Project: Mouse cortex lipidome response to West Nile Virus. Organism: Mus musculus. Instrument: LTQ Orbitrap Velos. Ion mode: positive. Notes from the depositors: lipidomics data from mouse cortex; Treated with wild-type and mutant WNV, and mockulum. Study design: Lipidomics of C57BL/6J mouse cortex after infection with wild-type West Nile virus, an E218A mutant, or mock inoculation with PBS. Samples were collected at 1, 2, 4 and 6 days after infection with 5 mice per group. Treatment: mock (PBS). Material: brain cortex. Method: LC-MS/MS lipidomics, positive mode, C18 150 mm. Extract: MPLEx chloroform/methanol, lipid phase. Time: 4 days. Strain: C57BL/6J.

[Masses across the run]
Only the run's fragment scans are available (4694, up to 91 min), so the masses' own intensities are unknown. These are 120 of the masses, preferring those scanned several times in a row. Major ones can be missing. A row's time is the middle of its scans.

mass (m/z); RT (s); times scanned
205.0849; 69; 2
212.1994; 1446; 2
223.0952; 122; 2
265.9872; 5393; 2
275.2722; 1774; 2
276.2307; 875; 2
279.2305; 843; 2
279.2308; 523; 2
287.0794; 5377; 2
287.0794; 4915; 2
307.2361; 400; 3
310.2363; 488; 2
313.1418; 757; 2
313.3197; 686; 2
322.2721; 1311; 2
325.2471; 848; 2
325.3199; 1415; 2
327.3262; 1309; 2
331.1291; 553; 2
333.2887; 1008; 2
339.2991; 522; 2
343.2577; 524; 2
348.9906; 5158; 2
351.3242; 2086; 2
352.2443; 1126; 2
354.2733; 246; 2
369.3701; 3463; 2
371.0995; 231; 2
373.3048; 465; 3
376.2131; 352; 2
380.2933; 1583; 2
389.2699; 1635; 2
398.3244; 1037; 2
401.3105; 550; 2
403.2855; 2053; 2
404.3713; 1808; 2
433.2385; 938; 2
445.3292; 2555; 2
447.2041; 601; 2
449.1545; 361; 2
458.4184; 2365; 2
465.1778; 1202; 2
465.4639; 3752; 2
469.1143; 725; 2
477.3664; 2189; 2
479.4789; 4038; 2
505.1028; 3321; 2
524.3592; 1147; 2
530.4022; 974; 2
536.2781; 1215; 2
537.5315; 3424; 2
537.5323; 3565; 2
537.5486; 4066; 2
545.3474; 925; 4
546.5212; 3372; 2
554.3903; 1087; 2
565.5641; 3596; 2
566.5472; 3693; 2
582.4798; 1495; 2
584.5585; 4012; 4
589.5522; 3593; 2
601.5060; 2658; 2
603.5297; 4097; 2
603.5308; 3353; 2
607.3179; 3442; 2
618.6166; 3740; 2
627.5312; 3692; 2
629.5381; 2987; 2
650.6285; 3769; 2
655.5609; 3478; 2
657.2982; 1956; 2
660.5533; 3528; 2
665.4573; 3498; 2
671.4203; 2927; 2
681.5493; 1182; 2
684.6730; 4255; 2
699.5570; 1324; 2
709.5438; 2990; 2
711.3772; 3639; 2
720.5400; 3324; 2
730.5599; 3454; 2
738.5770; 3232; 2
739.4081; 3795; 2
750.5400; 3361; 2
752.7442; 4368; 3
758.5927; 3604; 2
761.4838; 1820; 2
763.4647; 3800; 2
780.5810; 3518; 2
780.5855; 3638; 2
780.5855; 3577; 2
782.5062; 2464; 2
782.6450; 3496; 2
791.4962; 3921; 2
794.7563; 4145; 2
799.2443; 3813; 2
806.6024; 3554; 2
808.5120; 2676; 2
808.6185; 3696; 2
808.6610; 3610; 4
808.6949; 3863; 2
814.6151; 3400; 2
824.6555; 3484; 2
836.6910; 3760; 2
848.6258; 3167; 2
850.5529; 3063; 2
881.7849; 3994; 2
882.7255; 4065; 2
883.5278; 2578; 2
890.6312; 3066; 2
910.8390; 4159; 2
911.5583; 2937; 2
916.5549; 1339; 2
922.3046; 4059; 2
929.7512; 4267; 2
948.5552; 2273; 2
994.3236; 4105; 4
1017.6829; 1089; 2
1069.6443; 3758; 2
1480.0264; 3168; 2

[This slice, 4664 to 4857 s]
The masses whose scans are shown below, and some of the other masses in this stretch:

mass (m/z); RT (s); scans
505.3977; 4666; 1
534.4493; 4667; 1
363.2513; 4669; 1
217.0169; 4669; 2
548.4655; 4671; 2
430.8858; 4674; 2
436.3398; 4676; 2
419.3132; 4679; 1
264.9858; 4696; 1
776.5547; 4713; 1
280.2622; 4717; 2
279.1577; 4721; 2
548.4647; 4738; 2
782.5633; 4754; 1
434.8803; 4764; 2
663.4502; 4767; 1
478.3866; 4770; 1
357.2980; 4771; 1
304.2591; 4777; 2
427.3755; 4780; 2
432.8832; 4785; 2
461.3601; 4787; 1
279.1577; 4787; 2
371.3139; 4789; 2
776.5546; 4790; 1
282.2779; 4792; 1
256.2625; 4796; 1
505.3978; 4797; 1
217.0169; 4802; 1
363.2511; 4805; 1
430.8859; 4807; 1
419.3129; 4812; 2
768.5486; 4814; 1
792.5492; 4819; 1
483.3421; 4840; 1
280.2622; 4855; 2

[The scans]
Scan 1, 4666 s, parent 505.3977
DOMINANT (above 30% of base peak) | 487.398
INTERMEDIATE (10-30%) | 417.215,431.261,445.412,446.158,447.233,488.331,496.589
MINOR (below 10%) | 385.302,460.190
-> Tentative composition C30H53N2O4+. A better scan would help confirm this. Some main peaks are unassigned, so the spectrum may be mixed.

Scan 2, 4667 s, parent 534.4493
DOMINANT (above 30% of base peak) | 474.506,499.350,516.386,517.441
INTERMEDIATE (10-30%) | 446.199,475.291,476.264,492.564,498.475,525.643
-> Tentative composition C33H60NO4+. Some main peaks are unassigned, so the spectrum may be mixed.

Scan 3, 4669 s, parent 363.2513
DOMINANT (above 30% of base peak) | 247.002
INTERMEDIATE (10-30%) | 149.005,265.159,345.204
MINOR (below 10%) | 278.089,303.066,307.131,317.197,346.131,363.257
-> Tentative composition C22H35O4+. A better scan would help confirm this. Some main peaks are unassigned, so the spectrum may be mixed.

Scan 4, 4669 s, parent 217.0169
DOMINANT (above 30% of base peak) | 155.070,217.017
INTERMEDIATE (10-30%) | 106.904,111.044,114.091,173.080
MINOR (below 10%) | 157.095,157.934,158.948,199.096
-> Low-mass fragments fit 111.044 C6H7O2+.

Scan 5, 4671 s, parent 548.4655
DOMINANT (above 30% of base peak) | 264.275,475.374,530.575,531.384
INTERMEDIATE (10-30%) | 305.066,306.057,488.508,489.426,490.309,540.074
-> The ion is C34H62NO4+. A better scan would help confirm this. Some main peaks are unassigned, so the spectrum may be mixed.

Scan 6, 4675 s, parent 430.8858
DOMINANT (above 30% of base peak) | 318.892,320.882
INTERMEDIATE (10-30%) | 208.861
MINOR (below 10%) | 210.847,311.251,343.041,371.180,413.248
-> Likely inorganic or metal-containing ion.

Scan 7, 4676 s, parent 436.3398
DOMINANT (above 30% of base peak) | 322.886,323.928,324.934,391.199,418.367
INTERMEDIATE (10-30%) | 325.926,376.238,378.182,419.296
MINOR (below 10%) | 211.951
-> Tentative composition C26H46NO4+. Some main peaks are unassigned, so the spectrum may be mixed.

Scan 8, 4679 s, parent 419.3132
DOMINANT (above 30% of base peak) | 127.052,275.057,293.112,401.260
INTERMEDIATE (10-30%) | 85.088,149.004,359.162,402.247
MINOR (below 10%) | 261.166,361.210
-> Tentative composition C26H43O4+. A better scan would help confirm this. Some main peaks are unassigned, so the spectrum may be mixed.

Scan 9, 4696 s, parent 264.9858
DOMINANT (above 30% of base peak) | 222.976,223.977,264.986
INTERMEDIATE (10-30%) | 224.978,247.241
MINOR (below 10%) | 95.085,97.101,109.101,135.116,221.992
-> Neutral losses: C2H2O to 222.976.

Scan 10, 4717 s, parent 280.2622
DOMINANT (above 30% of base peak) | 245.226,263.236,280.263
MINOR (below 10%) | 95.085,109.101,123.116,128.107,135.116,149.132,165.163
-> The ion is C18H34NO+. Likely class: Fatty Acyls.
Annotated peaks: 280.263 C18H34NO+ precursor | 263.236 C18H31O+ loss of NH3 | 245.226 C18H29+ loss of H2O + NH3 | 165.163 C12H21+ loss of C6H13NO | 149.132 C11H17+ loss of C7H17NO | 135.116 C10H15+ loss of C8H19NO | 128.107 C7H14NO+ loss of C11H20 | 123.116 C9H15+ loss of C9H19NO | 109.101 C8H13+ loss of C10H21NO | 95.085 C7H11+ loss of C11H23NO

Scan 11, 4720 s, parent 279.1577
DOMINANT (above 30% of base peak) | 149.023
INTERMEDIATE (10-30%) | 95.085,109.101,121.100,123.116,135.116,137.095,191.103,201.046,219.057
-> Likely formula C16H22O4 ([M+H]+, ion C16H23O4+). Likely class: Benzene and substituted derivatives.
Annotated peaks: 149.023 C8H5O3+ loss of C8H18O | 137.095 C9H13O+ loss of C7H10O3 | 135.116 C10H15+ loss of C6H8O4 | 123.116 C9H15+ loss of C7H8O4 | 121.100 C9H13+ loss of C7H10O4 | 109.101 C8H13+ loss of C8H10O4 | 95.085 C7H11+ loss of C9H12O4

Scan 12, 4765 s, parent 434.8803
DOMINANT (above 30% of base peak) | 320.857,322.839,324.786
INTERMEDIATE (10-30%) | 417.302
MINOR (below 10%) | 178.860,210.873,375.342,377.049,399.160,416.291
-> Likely inorganic or metal-containing ion. A better scan would help confirm this.

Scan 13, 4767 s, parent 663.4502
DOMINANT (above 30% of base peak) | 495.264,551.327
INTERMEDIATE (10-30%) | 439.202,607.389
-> Likely Tris(2,4-di-tert-butylphenyl)phosphate, CC(C)(C)c1ccc(OP(=O)(Oc2ccc(C(C)(C)C)cc2C(C)(C)C)Oc2ccc(C(C)(C)C)cc2C(C)(C)C)c(C(C)(C)C)c1 (C42H63O4P, [M+H]+). Likely class: Organic phosphoric acids and derivatives.
Annotated peaks: 607.389 C38H56O4P+ loss of C4H8 | 551.327 C34H48O4P+ loss of C8H16 | 495.264 C30H40O4P+ loss of C12H24 | 439.202 C26H32O4P+
Possible structures for C42H63O4P [M+H]+ (probability): Tris(2,4-di-tert-butylphenyl)phosphate, CC(C)(C)c1ccc(OP(=O)(Oc2ccc(C(C)(C)C)cc2C(C)(C)C)Oc2ccc(C(C)(C)C)cc2C(C)(C)C)c(C(C)(C)C)c1, p=80% | tris(3,5-ditert-butylphenyl) phosphate, CC(C)(C)c1cc(OP(=O)(Oc2cc(C(C)(C)C)cc(C(C)(C)C)c2)Oc2cc(C(C)(C)C)cc(C(C)(C)C)c2)cc(C(C)(C)C)c1, p=4% | other, p=16%

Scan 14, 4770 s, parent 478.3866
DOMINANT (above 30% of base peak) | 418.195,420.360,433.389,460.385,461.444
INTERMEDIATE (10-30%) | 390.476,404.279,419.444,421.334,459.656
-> Tentative composition C29H52NO4+.

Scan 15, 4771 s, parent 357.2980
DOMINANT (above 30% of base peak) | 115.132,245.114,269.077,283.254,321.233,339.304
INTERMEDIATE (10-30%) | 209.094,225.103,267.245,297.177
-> Tentative composition C21H41O4+. Some main peaks are unassigned, so the spectrum may be mixed.

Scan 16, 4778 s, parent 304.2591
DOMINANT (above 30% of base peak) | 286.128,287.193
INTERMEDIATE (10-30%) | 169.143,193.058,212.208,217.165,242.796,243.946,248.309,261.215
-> The ion is C18H35NNaO+. This ion alone may not settle the call. Some main peaks are unassigned, so the spectrum may be mixed.

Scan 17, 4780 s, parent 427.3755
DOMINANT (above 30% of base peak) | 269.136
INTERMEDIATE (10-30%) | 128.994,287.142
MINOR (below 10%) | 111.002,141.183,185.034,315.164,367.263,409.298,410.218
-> The ion is C26H51O4+. A better scan would help confirm this. Some main peaks are unassigned, so the spectrum may be mixed.

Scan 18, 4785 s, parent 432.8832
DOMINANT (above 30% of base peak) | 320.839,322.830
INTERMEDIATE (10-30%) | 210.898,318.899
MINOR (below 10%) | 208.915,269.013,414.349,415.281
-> Likely inorganic or metal-containing ion. A better scan would help confirm this.

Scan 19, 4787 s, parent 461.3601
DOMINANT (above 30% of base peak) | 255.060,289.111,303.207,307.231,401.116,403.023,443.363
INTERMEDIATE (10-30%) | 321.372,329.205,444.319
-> Tentative composition C29H49O4+. A better scan would help confirm this. Some main peaks are unassigned, so the spectrum may be mixed.

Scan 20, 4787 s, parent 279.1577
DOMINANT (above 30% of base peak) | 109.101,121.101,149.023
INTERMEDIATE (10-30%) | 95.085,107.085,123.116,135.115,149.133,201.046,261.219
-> Likely formula C16H22O4 ([M+H]+, ion C16H23O4+).
Annotated peaks: 149.023 C8H5O3+ loss of C8H18O | 123.116 C9H15+ loss of C7H8O4 | 121.101 C9H13+ loss of C7H10O4 | 109.101 C8H13+ loss of C8H10O4 | 107.085 C8H11+ loss of C8H12O4 | 95.085 C7H11+ loss of C9H12O4

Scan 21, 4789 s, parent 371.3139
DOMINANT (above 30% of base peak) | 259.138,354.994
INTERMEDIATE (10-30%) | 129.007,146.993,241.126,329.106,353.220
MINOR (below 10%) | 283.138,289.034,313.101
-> The ion is C22H43O4+. A better scan would help confirm this. Some main peaks are unassigned, so the spectrum may be mixed.

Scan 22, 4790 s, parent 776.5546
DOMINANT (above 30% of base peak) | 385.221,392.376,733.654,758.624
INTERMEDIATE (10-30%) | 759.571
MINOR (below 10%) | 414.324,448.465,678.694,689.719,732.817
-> Tentative composition C45H79NO7P+. A better scan would help confirm this. Some main peaks are unassigned, so the spectrum may be mixed.

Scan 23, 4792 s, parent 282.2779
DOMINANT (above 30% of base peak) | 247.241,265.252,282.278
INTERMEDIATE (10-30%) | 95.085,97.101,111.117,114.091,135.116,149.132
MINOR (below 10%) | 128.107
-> A weak lead: FA 18:1 amide, C18H35NO, [M+H]+.
Annotated peaks: 282.278 C18H36NO+ precursor | 265.252 C18H33O+ loss of NH3 | 247.241 C18H31+ loss of H2O + NH3 | 149.132 C11H17+ | 135.116 C10H15+ | 128.107 C7H14NO+ loss of C11H22 | 114.091 C6H12NO+ loss of C12H24 | 111.117 C8H15+ loss of C10H21NO | 97.101 C7H13+ loss of C11H23NO | 95.085 C7H11+ loss of C11H25NO

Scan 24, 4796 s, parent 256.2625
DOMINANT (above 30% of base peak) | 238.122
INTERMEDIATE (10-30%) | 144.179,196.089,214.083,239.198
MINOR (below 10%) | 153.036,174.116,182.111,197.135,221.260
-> Tentative composition C16H34NO+. A better scan would help confirm this. Some main peaks are unassigned, so the spectrum may be mixed.

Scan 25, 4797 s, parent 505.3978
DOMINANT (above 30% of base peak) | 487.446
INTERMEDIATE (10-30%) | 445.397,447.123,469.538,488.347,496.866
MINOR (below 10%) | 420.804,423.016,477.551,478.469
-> Tentative composition C30H53N2O4+. A better scan would help confirm this. Some main peaks are unassigned, so the spectrum may be mixed.

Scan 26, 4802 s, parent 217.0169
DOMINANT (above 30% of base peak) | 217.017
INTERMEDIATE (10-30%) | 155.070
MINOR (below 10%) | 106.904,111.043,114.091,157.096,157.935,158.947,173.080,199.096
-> Not annotated.

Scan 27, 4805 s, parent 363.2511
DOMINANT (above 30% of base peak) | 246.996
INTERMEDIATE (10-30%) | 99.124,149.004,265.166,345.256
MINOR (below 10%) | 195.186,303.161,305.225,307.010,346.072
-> Tentative composition C22H35O4+. A better scan would help confirm this. Some main peaks are unassigned, so the spectrum may be mixed.

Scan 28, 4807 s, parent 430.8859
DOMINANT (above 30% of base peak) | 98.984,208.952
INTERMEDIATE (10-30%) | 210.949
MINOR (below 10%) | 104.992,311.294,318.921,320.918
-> Likely inorganic or metal-containing ion.

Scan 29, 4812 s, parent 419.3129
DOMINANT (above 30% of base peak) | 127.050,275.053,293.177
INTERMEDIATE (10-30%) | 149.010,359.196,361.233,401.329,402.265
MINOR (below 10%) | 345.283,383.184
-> Tentative composition C26H43O4+. A better scan would help confirm this. Some main peaks are unassigned, so the spectrum may be mixed.

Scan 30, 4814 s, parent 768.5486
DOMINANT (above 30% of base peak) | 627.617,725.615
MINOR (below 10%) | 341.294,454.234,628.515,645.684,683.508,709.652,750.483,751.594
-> Tentative composition C43H79NO8P+. A better scan would help confirm this. Some main peaks are unassigned, so the spectrum may be mixed.

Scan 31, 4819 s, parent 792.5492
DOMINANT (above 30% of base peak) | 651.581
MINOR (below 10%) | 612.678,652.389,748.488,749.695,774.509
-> The ion is C45H79NO8P+. A better scan would help confirm this.

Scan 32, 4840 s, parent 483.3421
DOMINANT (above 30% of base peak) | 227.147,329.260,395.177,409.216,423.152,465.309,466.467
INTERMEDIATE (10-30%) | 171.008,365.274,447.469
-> Tentative composition C29H48NaO4+. This ion alone may not settle the call.

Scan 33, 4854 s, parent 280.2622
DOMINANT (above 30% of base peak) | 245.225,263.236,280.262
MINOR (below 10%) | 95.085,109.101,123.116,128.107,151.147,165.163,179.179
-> The ion is C18H34NO+. Likely class: Fatty Acyls.
Annotated peaks: 280.262 C18H34NO+ precursor | 263.236 C18H31O+ loss of NH3 | 245.225 C18H29+ loss of H2O + NH3 | 179.179 C13H23+ loss of C5H11NO | 165.163 C12H21+ loss of C6H13NO | 151.147 C11H19+ loss of C7H15NO | 128.107 C7H14NO+ loss of C11H20 | 123.116 C9H15+ loss of C9H19NO | 109.101 C8H13+ loss of C10H21NO | 95.085 C7H11+ loss of C11H23NO

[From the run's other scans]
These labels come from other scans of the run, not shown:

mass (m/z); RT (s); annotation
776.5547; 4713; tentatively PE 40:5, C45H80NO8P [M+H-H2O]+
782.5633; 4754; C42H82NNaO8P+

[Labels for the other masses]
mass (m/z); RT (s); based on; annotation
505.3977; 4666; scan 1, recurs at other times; tentatively C30H53N2O4+ (the spectrum may be mixed) (perhaps background, or a peak's tail)
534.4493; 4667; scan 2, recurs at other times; tentatively C33H60NO4+ (the spectrum may be mixed) (perhaps background, or a peak's tail)
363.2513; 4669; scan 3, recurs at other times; tentatively C22H35O4+ (the spectrum may be mixed) (perhaps background, or a peak's tail)
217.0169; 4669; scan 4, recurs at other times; unknown (perhaps background, or a peak's tail)
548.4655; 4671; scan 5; probably C34H62NO4+ (the spectrum may be mixed)
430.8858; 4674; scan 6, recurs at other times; probably an inorganic or metal-containing ion (perhaps background, or a peak's tail)
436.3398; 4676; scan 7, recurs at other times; tentatively C26H46NO4+ (the spectrum may be mixed) (perhaps background, or a peak's tail)
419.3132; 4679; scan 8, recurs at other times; tentatively C26H43O4+ (the spectrum may be mixed) (perhaps background, or a peak's tail)
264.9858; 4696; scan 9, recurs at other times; unknown (perhaps background, or a peak's tail)
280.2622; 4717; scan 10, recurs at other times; C18H34NO+ (perhaps background, or a peak's tail)
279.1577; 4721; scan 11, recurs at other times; probably C16H22O4 [M+H]+ (perhaps background, or a peak's tail)
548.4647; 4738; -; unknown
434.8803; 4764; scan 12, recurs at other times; probably an inorganic or metal-containing ion (perhaps background, or a peak's tail)
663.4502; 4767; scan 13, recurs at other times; likely Tris(2,4-di-tert-butylphenyl)phosphate, C42H63O4P [M+H]+, usually a lab contaminant (perhaps background, or a peak's tail)
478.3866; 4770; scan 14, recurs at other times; tentatively C29H52NO4+ (perhaps background, or a peak's tail)
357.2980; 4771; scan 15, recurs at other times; tentatively C21H41O4+ (the spectrum may be mixed) (perhaps background, or a peak's tail)
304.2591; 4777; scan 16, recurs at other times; probably C18H35NNaO+ (the spectrum may be mixed) (perhaps background, or a peak's tail)
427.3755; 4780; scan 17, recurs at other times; probably C26H51O4+ (the spectrum may be mixed) (perhaps background, or a peak's tail)
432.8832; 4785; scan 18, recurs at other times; probably an inorganic or metal-containing ion (perhaps background, or a peak's tail)
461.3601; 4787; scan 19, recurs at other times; tentatively C29H49O4+ (the spectrum may be mixed) (perhaps background, or a peak's tail)
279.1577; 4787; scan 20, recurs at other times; probably C16H22O4 [M+H]+ (perhaps background, or a peak's tail)
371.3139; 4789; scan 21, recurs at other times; probably C22H43O4+ (the spectrum may be mixed) (perhaps background, or a peak's tail)
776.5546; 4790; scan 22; tentatively C45H79NO7P+ (the spectrum may be mixed)
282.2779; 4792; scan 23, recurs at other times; tentatively FA 18:1 amide, C18H35NO [M+H]+, usually a lab contaminant (perhaps background, or a peak's tail)
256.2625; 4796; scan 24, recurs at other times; tentatively C16H34NO+ (the spectrum may be mixed) (perhaps background, or a peak's tail)
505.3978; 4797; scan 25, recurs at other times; tentatively C30H53N2O4+ (the spectrum may be mixed) (perhaps background, or a peak's tail)
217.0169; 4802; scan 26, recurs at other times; unknown (perhaps background, or a peak's tail)
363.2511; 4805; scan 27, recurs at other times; tentatively C22H35O4+ (the spectrum may be mixed) (perhaps background, or a peak's tail)
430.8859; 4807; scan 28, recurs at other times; probably an inorganic or metal-containing ion (perhaps background, or a peak's tail)
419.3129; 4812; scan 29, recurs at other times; tentatively C26H43O4+ (the spectrum may be mixed) (perhaps background, or a peak's tail)
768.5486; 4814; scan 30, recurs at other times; tentatively C43H79NO8P+ (the spectrum may be mixed) (perhaps background, or a peak's tail)
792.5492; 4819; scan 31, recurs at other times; probably C45H79NO8P+ (perhaps background, or a peak's tail)
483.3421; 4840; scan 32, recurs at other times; tentatively C29H48NaO4+ (perhaps background, or a peak's tail)
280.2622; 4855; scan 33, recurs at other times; C18H34NO+ (perhaps background, or a peak's tail)